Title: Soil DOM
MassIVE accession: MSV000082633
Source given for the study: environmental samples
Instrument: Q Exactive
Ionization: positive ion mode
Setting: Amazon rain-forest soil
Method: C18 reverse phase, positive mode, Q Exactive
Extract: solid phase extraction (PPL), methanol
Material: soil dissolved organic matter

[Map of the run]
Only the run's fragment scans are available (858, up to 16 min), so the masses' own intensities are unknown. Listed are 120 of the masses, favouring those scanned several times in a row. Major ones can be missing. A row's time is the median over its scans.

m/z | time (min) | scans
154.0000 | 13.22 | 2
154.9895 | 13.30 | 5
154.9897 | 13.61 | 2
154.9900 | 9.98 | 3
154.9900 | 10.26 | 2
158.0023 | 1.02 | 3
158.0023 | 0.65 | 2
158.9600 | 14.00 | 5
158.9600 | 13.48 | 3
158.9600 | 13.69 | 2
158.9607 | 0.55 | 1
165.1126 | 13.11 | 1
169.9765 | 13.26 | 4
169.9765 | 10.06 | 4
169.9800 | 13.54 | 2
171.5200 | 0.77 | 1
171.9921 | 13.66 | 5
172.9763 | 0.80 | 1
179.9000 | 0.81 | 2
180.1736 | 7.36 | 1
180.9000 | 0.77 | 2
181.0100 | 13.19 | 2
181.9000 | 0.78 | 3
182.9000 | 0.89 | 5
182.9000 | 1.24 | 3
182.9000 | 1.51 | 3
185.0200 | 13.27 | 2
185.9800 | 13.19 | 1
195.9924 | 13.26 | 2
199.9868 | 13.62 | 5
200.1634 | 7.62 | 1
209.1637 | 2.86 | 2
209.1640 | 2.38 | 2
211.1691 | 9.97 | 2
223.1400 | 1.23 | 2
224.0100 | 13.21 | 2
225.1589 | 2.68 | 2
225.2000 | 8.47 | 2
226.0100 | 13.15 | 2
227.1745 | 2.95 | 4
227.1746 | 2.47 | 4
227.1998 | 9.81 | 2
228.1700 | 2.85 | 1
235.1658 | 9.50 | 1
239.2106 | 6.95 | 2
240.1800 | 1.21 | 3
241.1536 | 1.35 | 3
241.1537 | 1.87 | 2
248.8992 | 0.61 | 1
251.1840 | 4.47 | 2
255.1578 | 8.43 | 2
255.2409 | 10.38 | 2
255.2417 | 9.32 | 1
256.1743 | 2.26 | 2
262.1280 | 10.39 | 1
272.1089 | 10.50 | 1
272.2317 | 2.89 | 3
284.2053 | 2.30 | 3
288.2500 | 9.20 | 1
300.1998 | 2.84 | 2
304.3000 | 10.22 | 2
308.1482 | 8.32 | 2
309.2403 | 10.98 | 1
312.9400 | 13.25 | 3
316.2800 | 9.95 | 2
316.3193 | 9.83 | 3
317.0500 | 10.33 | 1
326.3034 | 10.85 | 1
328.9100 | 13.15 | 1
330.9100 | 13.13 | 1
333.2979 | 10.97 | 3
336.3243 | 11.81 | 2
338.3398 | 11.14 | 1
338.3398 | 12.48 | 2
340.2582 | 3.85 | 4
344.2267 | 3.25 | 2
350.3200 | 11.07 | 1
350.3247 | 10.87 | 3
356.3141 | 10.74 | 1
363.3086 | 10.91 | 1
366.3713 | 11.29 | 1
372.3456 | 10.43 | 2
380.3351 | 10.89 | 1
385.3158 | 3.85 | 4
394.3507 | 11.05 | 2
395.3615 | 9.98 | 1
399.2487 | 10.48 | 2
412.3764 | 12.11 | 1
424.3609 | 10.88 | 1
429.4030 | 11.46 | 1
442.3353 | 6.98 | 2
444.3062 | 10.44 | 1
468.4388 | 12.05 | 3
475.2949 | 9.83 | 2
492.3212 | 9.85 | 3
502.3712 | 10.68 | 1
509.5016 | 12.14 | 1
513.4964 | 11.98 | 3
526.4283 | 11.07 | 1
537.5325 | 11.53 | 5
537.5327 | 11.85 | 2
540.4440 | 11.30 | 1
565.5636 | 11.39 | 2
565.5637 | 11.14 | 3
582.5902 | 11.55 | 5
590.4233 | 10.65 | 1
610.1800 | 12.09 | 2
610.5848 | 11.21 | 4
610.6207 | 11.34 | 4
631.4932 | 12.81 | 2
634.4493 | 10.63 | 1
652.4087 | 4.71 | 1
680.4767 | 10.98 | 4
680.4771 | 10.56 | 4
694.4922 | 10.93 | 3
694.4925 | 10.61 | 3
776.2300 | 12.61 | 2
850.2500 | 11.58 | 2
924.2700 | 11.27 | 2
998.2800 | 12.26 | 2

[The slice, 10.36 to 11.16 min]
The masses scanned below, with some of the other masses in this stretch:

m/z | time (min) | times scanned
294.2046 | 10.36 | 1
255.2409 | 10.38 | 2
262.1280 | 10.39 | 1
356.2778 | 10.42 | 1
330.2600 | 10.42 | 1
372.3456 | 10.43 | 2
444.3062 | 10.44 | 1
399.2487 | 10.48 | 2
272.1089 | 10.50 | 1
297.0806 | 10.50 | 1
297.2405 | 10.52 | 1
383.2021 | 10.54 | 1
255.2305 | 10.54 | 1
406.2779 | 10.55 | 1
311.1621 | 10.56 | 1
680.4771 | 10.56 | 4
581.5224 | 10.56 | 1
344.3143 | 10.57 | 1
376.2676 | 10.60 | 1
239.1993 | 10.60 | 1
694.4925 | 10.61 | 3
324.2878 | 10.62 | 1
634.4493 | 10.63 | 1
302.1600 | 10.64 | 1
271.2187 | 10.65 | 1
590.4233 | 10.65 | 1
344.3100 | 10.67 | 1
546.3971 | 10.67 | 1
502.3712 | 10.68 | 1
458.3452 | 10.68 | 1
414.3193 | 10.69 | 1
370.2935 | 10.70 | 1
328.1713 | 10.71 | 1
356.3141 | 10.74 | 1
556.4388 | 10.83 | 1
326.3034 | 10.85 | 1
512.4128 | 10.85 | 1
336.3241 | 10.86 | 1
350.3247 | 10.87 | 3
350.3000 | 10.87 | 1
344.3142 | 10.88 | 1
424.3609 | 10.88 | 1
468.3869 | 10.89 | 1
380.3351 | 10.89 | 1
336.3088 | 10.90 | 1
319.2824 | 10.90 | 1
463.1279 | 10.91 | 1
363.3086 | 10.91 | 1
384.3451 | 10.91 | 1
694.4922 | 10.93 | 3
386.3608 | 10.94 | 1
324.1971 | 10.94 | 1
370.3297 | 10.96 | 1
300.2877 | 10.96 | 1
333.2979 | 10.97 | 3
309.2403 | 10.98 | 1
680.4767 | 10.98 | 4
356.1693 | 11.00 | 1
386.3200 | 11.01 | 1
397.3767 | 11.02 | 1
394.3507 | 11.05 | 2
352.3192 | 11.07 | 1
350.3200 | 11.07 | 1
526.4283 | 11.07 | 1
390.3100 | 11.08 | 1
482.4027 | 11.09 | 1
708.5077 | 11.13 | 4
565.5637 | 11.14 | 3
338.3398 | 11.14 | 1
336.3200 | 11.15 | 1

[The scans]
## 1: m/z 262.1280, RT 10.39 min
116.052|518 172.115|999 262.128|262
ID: Best ion formula, uncertain: C12H24NOS2+.
Possible structures for C12H23NOS2 [M+H]+ (probability): CCCCN(CCCC)C(=S)SCC(C)=O (in silico): 14% | not listed: 86%
Fragment ions: 262.128 C12H24NOS2+ (precursor) | 172.115 C9H18NS+ (C3H6OS lost) | 116.052 C5H10NS+

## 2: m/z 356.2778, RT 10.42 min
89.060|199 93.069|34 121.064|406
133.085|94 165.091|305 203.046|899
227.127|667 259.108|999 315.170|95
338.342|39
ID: Composition C20H38NO4+; not identified further. Much of the strong signal is not assigned to this ion.

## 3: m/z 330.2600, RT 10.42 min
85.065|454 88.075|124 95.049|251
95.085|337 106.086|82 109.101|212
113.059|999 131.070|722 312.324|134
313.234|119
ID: Best ion formula, uncertain: C16H37NNaO4+. This ion alone may not settle the call.
Fragment ions: 313.234 C16H34NaO4+ (NH3 lost) | 131.070 C6H11O3+ | 113.059 C6H9O2+ | 109.101 C8H13+ | 106.086 C4H12NO2+ | 95.085 C7H11+ | 95.049 C6H7O+ | 88.075 C4H10NO+ | 85.065 C5H9O+

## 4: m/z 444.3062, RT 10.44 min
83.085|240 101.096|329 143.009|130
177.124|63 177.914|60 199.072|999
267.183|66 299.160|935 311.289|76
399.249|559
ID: Ion C20H47NO7P+, likely [M+NH4]+ of C20H43O7P; structure open.
Possible structures for C20H43O7P [M+NH4]+ (probability): CCCCCCOCCOP(=O)(OCCOCCCC)OCCOCCCC (in silico): 10% | not listed: 90%
Fragment ions: 399.249 C18H40O7P+ (C2H7N lost) | 299.160 C12H28O6P+ | 199.072 C6H16O5P+ | 143.009 C2H8O5P+ | 101.096 C6H13O+ | 83.085 C6H11+

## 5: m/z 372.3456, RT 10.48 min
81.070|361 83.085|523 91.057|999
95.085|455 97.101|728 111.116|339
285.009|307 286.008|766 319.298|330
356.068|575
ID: Composition C22H46NO3+; not identified further.
Fragment ions: 319.298 C22H39O+ (2 H2O + NH3 lost) | 111.116 C8H15+ | 97.101 C7H13+ | 95.085 C7H11+ | 83.085 C6H11+ | 81.070 C6H9+

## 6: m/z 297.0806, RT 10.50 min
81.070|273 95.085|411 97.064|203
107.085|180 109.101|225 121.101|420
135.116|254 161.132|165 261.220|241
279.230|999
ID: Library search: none. No formula scored well. Fragments with one fitting formula: 109.101 C8H13+, 107.085 C8H11+, 97.064 C6H9O+, 95.085 C7H11+, 81.070 C6H9+.

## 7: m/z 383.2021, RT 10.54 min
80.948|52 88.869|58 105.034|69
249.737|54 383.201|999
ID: Composition C18H32NaO7+; not identified further. This ion alone may not settle the call.

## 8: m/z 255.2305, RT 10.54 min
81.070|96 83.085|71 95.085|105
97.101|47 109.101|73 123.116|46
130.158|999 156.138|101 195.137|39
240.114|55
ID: Best ion formula, uncertain: C16H31O2+.

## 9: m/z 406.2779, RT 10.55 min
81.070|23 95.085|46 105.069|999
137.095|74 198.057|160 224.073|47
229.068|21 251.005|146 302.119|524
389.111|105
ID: [M+NH4]+ of C20H36O7; a weak lead is CCCCCCOC(=O)C(O)(CC(=O)OCCCC)CC(=O)OCCCC or something close to it. Class: Carboxylic acids and derivatives. This scan alone may not settle the call.
Possible structures for C20H36O7 [M+NH4]+ (probability): CCCCCCOC(=O)C(O)(CC(=O)OCCCC)CC(=O)OCCCC: 22% | CCCCCCOC(=O)CC(O)(CC(=O)OCCCC)C(=O)OCCCC (in silico): 9% | not listed: 69%
Fragment ions: 137.095 C9H13O+ | 105.069 C8H9+ | 95.085 C7H11+

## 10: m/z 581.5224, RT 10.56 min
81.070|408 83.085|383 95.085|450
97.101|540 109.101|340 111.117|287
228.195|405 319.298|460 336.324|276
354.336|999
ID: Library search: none. Candidate ion formulas, none certain: C35H69N2O4+, score 0.75. Assuming C35H69N2O4+: fragment formulas: 354.336 C22H44NO2+, 336.324 C22H42NO+, 319.298 C22H39O+, 228.195 C13H26NO2+, 111.117 C8H15+, 109.101 C8H13+, 97.101 C7H13+, 95.085 C7H11+, 83.085 C6H11+, 81.070 C6H9+.

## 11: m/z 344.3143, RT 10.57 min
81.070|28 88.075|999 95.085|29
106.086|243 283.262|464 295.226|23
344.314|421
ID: [M+H]+ of C20H41NO3; a weak lead is N,N-bis(2-hydroxyethyl)hexadecanamide, CCCCCCCCCCCCCCCC(=O)N(CCO)CCO or something close to it. Class: Fatty Acyls.
Fragment ions: 344.314 C20H42NO3+ (precursor) | 283.262 C18H35O2+ (C2H7NO lost) | 106.086 C4H12NO2+ | 88.075 C4H10NO+

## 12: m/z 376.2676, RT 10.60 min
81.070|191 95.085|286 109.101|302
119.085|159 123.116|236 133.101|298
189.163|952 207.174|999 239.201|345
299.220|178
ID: Ion C19H38NO6+, likely [M+NH4]+ of C19H34O6; structure open. Class: Fatty Acyls.
Fragment ions: 299.220 C17H31O4+ (C2H7NO2 lost) | 189.163 C14H21+ | 133.101 C10H13+ | 123.116 C9H15+ | 119.085 C9H11+ | 109.101 C8H13+ | 95.085 C7H11+ | 81.070 C6H9+

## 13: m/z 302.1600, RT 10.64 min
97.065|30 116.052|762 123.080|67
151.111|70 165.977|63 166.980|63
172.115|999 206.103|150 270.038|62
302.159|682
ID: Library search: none. Candidate ion formulas, none certain: C15H28NOS2+, score 0.22. Fragments with one fitting formula: 151.111 C10H15O+, 123.080 C8H11O+.

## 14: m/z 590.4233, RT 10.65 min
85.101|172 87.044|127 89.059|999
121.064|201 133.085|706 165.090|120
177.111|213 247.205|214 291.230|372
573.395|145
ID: [M+NH4]+ of C31H56O9; a weak lead is CCCCCCCCCc1ccc(OCCOCCOCCOCCOCCOCCOCCOCCO)cc1 or something close to it. Class: Phenol ethers.
Possible structures for C31H56O9 [M+NH4]+ (probability): CCCCCCCCCc1ccc(OCCOCCOCCOCCOCCOCCOCCOCCO)cc1: 30% | CCCCCCC(C)(C)c1ccc(OCCOCCOCCOCCOCCOCCOCCOCCO)cc1: 20% | not listed: 50%
Fragment ions: 573.395 C31H57O9+ (NH3 lost) | 291.230 C19H31O2+ | 247.205 C17H27O+ | 165.090 C10H13O2+ | 121.064 C8H9O+ | 87.044 C4H7O2+ | 85.101 C6H13+

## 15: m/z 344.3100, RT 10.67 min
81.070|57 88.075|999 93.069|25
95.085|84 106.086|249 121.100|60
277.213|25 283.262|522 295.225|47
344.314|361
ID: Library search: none. No formula scored well. Fragments with one fitting formula: 121.100 C9H13+, 106.086 C4H12NO2+, 95.085 C7H11+, 88.075 C4H10NO+, 81.070 C6H9+.

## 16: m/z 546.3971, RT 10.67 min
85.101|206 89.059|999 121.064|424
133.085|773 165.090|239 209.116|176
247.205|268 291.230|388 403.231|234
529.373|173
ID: [M+NH4]+ of C29H52O8; a weak lead is CCCCCCCCCc1ccc(OCCOCCOCCOCCOCCOCCOCCO)cc1 or something close to it. Class: Benzene and substituted derivatives.
Possible structures for C29H52O8 [M+NH4]+ (probability): CCCCCCCCCc1ccc(OCCOCCOCCOCCOCCOCCOCCO)cc1: 22% | CCCCCCC(C)(C)c1ccc(OCCOCCOCCOCCOCCOCCOCCO)cc1: 18% | not listed: 60%
Fragment ions: 529.373 C29H53O8+ (NH3 lost) | 403.231 C20H35O8+ | 291.230 C19H31O2+ | 247.205 C17H27O+ | 209.116 C12H17O3+ | 165.090 C10H13O2+ | 121.064 C8H9O+ | 85.101 C6H13+

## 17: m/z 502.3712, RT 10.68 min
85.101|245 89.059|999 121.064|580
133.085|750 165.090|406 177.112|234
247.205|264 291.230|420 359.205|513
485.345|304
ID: Ion C27H52NO7+, likely [M+NH4]+ of C27H48O7; structure open. Class: Benzene and substituted derivatives.
Possible structures for C27H48O7 [M+NH4]+ (probability): CCCCCCC(C)(C)c1ccc(OCCOCCOCCOCCOCCOCCO)cc1: 21% | CCCCCCCCCc1ccc(OCCOCCOCCOCCOCCOCCO)cc1: 14% | not listed: 65%
Fragment ions: 485.345 C27H49O7+ (NH3 lost) | 359.205 C18H31O7+ | 247.205 C17H27O+ | 165.090 C10H13O2+ | 121.064 C8H9O+ | 85.101 C6H13+

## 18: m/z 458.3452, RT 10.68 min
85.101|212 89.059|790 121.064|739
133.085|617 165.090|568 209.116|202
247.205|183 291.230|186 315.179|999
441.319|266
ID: Ion C25H48NO6+, likely [M+NH4]+ of C25H44O6; structure open. Class: Benzene and substituted derivatives.
Possible structures for C25H44O6 [M+NH4]+ (probability): CCCCCCC(C)(C)c1ccc(OCCOCCOCCOCCOCCO)cc1: 28% | CCCCCCCCCc1ccc(OCCOCCOCCOCCOCCO)cc1: 14% | not listed: 58%
Fragment ions: 441.319 C25H45O6+ (NH3 lost) | 315.179 C16H27O6+ | 247.205 C17H27O+ | 209.116 C12H17O3+ | 165.090 C10H13O2+ | 121.064 C8H9O+ | 85.101 C6H13+

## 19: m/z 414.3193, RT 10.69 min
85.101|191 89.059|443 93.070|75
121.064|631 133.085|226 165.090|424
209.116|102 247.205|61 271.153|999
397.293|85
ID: Ion C23H44NO5+, likely [M+NH4]+ of C23H40O5; structure open.
Fragment ions: 397.293 C23H41O5+ (NH3 lost) | 271.153 C14H23O5+ | 209.116 C12H17O3+ | 165.090 C10H13O2+ | 121.064 C8H9O+ | 93.070 C7H9+ | 85.101 C6H13+

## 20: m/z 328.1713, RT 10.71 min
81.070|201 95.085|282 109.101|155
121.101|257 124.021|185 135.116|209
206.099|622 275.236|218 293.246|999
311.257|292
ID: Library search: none. No formula scored well. Fragments with one fitting formula: 135.116 C10H15+, 121.101 C9H13+, 109.101 C8H13+, 95.085 C7H11+, 81.070 C6H9+.

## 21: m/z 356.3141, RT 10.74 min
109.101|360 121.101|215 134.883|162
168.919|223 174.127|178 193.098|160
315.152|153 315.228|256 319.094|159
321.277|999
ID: Best ion formula, uncertain: C21H42NO3+.
Fragment ions: 321.277 C21H37O2+ (H2O + NH3 lost) | 174.127 C12H16N+ | 121.101 C9H13+ | 109.101 C8H13+

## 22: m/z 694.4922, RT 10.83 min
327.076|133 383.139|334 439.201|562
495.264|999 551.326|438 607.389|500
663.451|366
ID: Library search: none. Candidate ion formulas, none certain: C43H69NO4P+, score 0.17. Losses from the precursor: CH5N to 663.451.

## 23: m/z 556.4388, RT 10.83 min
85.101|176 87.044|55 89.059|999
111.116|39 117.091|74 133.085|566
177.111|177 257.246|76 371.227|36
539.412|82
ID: [M+NH4]+ of C28H58O9; a weak lead is Octaethylene glycol monododecyl ether, CCCCCCCCCCCCOCCOCCOCCOCCOCCOCCOCCOCCO or something close to it.
Fragment ions: 539.412 C28H59O9+ (NH3 lost) | 257.246 C16H33O2+ | 177.111 C8H17O4+ | 133.085 C6H13O3+ | 117.091 C6H13O2+ | 89.059 C4H9O2+ | 87.044 C4H7O2+ | 85.101 C6H13+

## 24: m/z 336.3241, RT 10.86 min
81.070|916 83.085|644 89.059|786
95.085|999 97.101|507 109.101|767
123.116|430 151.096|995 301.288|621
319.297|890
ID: Best ion formula, uncertain: C22H42NO+.
Fragment ions: 319.297 C22H39O+ (NH3 lost) | 301.288 C22H37+ (H2O + NH3 lost) | 123.116 C9H15+ | 109.101 C8H13+ | 97.101 C7H13+ | 95.085 C7H11+ | 83.085 C6H11+ | 81.070 C6H9+

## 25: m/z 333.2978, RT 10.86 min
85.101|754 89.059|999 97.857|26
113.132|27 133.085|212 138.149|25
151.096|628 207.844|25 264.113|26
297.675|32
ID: [M+H]+ of C19H40O4; a weak lead is 2-[2-(2-tridecoxyethoxy)ethoxy]ethanol, CCCCCCCCCCCCCOCCOCCOCCO or something close to it. Class: Organooxygen compounds.
Fragment ions: 151.096 C6H15O4+ | 85.101 C6H13+

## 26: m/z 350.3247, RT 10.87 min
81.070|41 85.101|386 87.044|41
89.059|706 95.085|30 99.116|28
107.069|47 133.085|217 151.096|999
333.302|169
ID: [M+NH4]+ of C19H40O4; a weak lead is 2-[2-(2-tridecoxyethoxy)ethoxy]ethanol, CCCCCCCCCCCCCOCCOCCOCCO or something close to it. Class: Organooxygen compounds.
Fragment ions: 151.096 C6H15O4+ | 107.069 C4H11O3+ | 87.044 C4H7O2+ | 85.101 C6H13+ | 81.070 C6H9+

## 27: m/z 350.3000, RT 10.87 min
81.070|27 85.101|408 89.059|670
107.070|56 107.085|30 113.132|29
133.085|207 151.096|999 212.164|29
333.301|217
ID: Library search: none. No formula scored well. Fragments with one fitting formula: 151.096 C6H15O4+, 133.085 C6H13O3+, 107.070 C4H11O3+, 89.059 C4H9O2+, 85.101 C6H13+. Commonly read as 133.085 (polyethylene glycol unit), 89.059 (polyethylene glycol unit), though other structures fit.

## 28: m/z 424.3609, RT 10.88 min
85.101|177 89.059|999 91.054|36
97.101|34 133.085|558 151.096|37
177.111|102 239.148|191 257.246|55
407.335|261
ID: Likely Laureth-5, CCCCCCCCCCCCOCCOCCOCCOCCOCCO or a close isomer (C22H46O6, [M+NH4]+). Class: Organooxygen compounds.
Fragment ions: 407.335 C22H47O6+ (NH3 lost) | 239.148 C10H23O6+ | 85.101 C6H13+

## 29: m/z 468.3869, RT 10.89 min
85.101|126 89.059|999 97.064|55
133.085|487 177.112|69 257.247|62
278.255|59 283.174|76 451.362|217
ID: Ion C24H54NO7+, likely [M+NH4]+ of C24H50O7; structure open. Class: Organooxygen compounds.
Possible structures for C24H50O7 [M+NH4]+ (probability): Hexaethylene glycol monododecyl ether, CCCCCCCCCCCCOCCOCCOCCOCCOCCOCCO: 38% | CCCCCCCCCCC(C)OCCOCCOCCOCCOCCOCCO (in silico): 5% | not listed: 57%
Fragment ions: 451.362 C24H51O7+ (NH3 lost) | 283.174 C12H27O7+ | 257.247 C16H33O2+ | 97.064 C6H9O+ | 85.101 C6H13+

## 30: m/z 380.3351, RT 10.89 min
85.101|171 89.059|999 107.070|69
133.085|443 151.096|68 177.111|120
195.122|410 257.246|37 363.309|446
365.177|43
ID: Likely 3,6,9,12-Tetraoxatetracosan-1-ol, CCCCCCCCCCCCOCCOCCOCCOCCO or a close isomer (C20H42O5, [M+NH4]+). Class: Organooxygen compounds.
Fragment ions: 363.309 C20H43O5+ (NH3 lost) | 195.122 C8H19O5+ | 151.096 C6H15O4+ | 107.070 C4H11O3+ | 85.101 C6H13+

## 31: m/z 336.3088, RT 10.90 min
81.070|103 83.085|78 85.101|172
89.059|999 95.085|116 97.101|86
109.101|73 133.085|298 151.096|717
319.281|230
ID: Likely Triethylene Glycol Monododecyl Ether, CCCCCCCCCCCCOCCOCCOCCO or a close isomer (C18H38O4, [M+NH4]+).
Fragment ions: 151.096 C6H15O4+ | 109.101 C8H13+ | 97.101 C7H13+ | 95.085 C7H11+ | 85.101 C6H13+ | 83.085 C6H11+ | 81.070 C6H9+

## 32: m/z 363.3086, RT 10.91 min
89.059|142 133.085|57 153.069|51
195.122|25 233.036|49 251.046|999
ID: Appears at about the same time as scan 30, and together they fit one molecule, C20H42O5, as [M+NH4]+ there and [M+H]+ here. So this ion is probably C20H43O5+.

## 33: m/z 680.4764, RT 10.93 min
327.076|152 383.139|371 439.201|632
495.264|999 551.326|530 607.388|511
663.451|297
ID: Likely Tris(2,4-di-tert-butylphenyl)phosphate, CC(C)(C)c1ccc(OP(=O)(Oc2ccc(C(C)(C)C)cc2C(C)(C)C)Oc2ccc(C(C)(C)C)cc2C(C)(C)C)c(C(C)(C)C)c1 (C42H63O4P, [M+NH4]+). Class: Organic phosphoric acids and derivatives.
Possible structures for C42H63O4P [M+NH4]+ (probability): Tris(2,4-di-tert-butylphenyl)phosphate, CC(C)(C)c1ccc(OP(=O)(Oc2ccc(C(C)(C)C)cc2C(C)(C)C)Oc2ccc(C(C)(C)C)cc2C(C)(C)C)c(C(C)(C)C)c1: 74% | not listed: 26%
Fragment ions: 663.451 C42H64O4P+ (NH3 lost) | 607.388 C38H56O4P+ (C4H11N lost) | 551.326 C34H48O4P+ | 495.264 C30H40O4P+ | 439.201 C26H32O4P+ | 383.139 C22H24O4P+ | 327.076 C18H16O4P+

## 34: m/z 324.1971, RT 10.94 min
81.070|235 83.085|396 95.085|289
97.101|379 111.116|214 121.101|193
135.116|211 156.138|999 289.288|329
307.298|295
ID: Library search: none. Candidate ion formulas, none certain: C18H30NO2S+, score 0.57. Top candidate: [M+H]+ of C18H29NO2S. Assuming C18H30NO2S+: peaks explained: 156.138 C9H18NO+, 135.116 C10H15+, 121.101 C9H13+, 111.116 C8H15+, 97.101 C7H13+, 95.085 C7H11+, 83.085 C6H11+, 81.070 C6H9+.

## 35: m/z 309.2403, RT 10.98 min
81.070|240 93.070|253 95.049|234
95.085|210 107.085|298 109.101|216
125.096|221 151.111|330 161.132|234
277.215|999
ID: Probably FA 18:3;O methyl ester, C19H32O3, as [M+H]+.
Fragment ions: 277.215 C18H29O2+ (CH4O lost) | 161.132 C12H17+ | 151.111 C10H15O+ | 125.096 C8H13O+ | 109.101 C8H13+ | 107.085 C8H11+ | 95.085 C7H11+ | 95.049 C6H7O+ | 93.070 C7H9+ | 81.070 C6H9+

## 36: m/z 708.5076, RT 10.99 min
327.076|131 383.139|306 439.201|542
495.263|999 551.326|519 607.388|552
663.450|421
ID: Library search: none. Candidate ion formulas, none certain: C44H71NO4P+, score 0.14. Losses from the precursor: C2H7N to 663.450.

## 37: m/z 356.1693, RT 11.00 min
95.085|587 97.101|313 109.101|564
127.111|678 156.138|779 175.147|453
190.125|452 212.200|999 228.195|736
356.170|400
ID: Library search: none. Candidate ion formulas, none certain: C18H30NO2S2+, score 0.75; C17H26NO7+, score 0.25. Top candidate: [M+H]+ of C18H29NO2S2. Assuming C18H30NO2S2+: assigned product ions: 228.195 C13H26NO2+, 212.200 C13H26NO+, 190.125 C9H20NOS+, 175.147 C13H19+, 156.138 C9H18NO+, 127.111 C8H15O+, 109.101 C8H13+, 97.101 C7H13+, 95.085 C7H11+.

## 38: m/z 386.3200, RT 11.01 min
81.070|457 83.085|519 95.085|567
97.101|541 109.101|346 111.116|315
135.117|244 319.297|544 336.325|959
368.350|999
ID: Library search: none. No formula scored well. Fragments with one fitting formula: 135.117 C10H15+, 111.116 C8H15+, 109.101 C8H13+, 97.101 C7H13+, 95.085 C7H11+, 83.085 C6H11+, 81.070 C6H9+.

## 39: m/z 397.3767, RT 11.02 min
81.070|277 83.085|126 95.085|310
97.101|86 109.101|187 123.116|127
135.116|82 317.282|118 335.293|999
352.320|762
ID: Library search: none. Candidate ion formulas, none certain: C24H49N2O2+, score 0.26. Losses from the precursor: C2H7N to 352.320. Fragments with one fitting formula: 135.116 C10H15+, 123.116 C9H15+, 109.101 C8H13+, 97.101 C7H13+, 95.085 C7H11+, 83.085 C6H11+, 81.070 C6H9+.

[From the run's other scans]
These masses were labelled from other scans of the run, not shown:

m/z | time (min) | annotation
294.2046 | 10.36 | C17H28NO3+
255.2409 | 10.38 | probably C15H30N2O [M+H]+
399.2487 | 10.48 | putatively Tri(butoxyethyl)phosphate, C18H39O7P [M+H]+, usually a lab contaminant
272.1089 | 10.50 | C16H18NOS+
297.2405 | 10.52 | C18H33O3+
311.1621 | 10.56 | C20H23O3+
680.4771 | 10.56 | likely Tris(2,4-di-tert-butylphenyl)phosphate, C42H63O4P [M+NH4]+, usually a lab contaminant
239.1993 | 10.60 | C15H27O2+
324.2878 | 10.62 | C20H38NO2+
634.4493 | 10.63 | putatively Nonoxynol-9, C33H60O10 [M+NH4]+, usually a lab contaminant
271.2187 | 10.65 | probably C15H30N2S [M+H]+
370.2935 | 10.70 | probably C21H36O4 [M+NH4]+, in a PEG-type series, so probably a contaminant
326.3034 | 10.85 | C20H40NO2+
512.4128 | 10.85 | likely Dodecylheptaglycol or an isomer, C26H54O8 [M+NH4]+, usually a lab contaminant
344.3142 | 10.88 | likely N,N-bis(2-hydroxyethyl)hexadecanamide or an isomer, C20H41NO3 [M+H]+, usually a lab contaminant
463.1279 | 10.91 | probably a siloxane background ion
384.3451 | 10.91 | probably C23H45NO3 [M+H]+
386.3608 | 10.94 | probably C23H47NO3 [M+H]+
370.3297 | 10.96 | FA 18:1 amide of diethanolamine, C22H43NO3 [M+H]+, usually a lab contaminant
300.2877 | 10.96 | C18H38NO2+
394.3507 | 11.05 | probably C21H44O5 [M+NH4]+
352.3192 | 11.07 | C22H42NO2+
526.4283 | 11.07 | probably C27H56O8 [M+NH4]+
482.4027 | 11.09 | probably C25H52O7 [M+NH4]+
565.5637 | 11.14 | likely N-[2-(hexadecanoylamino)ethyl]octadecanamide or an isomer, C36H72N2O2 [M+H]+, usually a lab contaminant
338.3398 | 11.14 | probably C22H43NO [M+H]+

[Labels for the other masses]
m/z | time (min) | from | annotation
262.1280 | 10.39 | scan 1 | tentatively C12H24NOS2+
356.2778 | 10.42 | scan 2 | probably C20H38NO4+ (the spectrum may be mixed)
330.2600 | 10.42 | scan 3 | tentatively C16H37NNaO4+
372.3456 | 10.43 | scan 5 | C22H46NO3+
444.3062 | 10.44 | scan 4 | probably C20H43O7P [M+NH4]+
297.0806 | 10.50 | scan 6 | unknown
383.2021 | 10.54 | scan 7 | probably C18H32NaO7+
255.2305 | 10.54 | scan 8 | tentatively C16H31O2+
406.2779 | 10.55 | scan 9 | tentatively CCCCCCOC(=O)C(O)(CC(=O)OCCCC)CC(=O)OCCCC or an isomer, C20H36O7 [M+NH4]+, usually a lab contaminant
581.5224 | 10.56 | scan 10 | unknown
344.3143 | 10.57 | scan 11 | tentatively N,N-bis(2-hydroxyethyl)hexadecanamide or an isomer, C20H41NO3 [M+H]+, usually a lab contaminant
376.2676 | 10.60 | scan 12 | probably C19H34O6 [M+NH4]+
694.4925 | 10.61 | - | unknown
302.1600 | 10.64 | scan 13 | unknown
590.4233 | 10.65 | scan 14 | tentatively CCCCCCCCCc1ccc(OCCOCCOCCOCCOCCOCCOCCOCCO)cc1 or an isomer, C31H56O9 [M+NH4]+, usually a lab contaminant
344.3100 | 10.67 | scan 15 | unknown
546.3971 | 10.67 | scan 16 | tentatively CCCCCCCCCc1ccc(OCCOCCOCCOCCOCCOCCOCCO)cc1 or an isomer, C29H52O8 [M+NH4]+, usually a lab contaminant
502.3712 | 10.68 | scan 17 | probably C27H48O7 [M+NH4]+, in a PEG-type series, so probably a contaminant
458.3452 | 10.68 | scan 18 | probably C25H44O6 [M+NH4]+, in a PEG-type series, so probably a contaminant
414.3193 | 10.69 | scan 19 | probably C23H40O5 [M+NH4]+, in a PEG-type series, so probably a contaminant
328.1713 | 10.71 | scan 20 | unknown
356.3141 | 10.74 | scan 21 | tentatively C21H42NO3+
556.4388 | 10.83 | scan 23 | tentatively Octaethylene glycol monododecyl ether or an isomer, C28H58O9 [M+NH4]+, usually a lab contaminant
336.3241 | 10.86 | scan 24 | tentatively C22H42NO+
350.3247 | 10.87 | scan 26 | tentatively 2-[2-(2-tridecoxyethoxy)ethoxy]ethanol or an isomer, C19H40O4 [M+NH4]+, usually a lab contaminant
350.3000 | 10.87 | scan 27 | unknown
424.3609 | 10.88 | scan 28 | likely Laureth-5 or an isomer, C22H46O6 [M+NH4]+, usually a lab contaminant
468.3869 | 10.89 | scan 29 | probably C24H50O7 [M+NH4]+, in a PEG-type series, so probably a contaminant
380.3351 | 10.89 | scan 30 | likely 3,6,9,12-Tetraoxatetracosan-1-ol or an isomer, C20H42O5 [M+NH4]+, usually a lab contaminant
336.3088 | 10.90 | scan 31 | likely Triethylene Glycol Monododecyl Ether or an isomer, C18H38O4 [M+NH4]+, usually a lab contaminant
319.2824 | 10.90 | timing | probably [M+H]+ of the molecule that gives 336.3088 (likely Triethylene Glycol Monododecyl Ether or an isomer), usually a lab contaminant
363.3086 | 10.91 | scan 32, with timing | probably [M+H]+ of the molecule that gives 380.3351 (likely 3,6,9,12-Tetraoxatetracosan-1-ol or an isomer), usually a lab contaminant
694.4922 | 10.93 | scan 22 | unknown
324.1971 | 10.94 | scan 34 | unknown
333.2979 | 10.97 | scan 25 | tentatively 2-[2-(2-tridecoxyethoxy)ethoxy]ethanol or an isomer, C19H40O4 [M+H]+, usually a lab contaminant
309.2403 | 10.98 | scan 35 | likely FA 18:3;O methyl ester, C19H32O3 [M+H]+
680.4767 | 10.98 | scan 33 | likely Tris(2,4-di-tert-butylphenyl)phosphate, C42H63O4P [M+NH4]+, usually a lab contaminant
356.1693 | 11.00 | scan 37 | unknown
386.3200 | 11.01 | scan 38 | unknown
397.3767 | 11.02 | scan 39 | unknown
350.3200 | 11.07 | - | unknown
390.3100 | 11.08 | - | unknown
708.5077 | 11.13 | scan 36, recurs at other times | unknown (perhaps background, or a peak's tail)
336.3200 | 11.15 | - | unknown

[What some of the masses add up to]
- At 10.89 min, 2 masses probably come from one molecule, likely 3,6,9,12-Tetraoxatetracosan-1-ol or an isomer (C20H42O5), usually a lab contaminant: 380.3351 [M+NH4]+ and 363.3086 [M+H]+.
- At 10.90 min, 2 masses probably come from one molecule, likely Triethylene Glycol Monododecyl Ether or an isomer (C18H38O4), usually a lab contaminant: 336.3088 [M+NH4]+ and 319.2824 [M+H]+.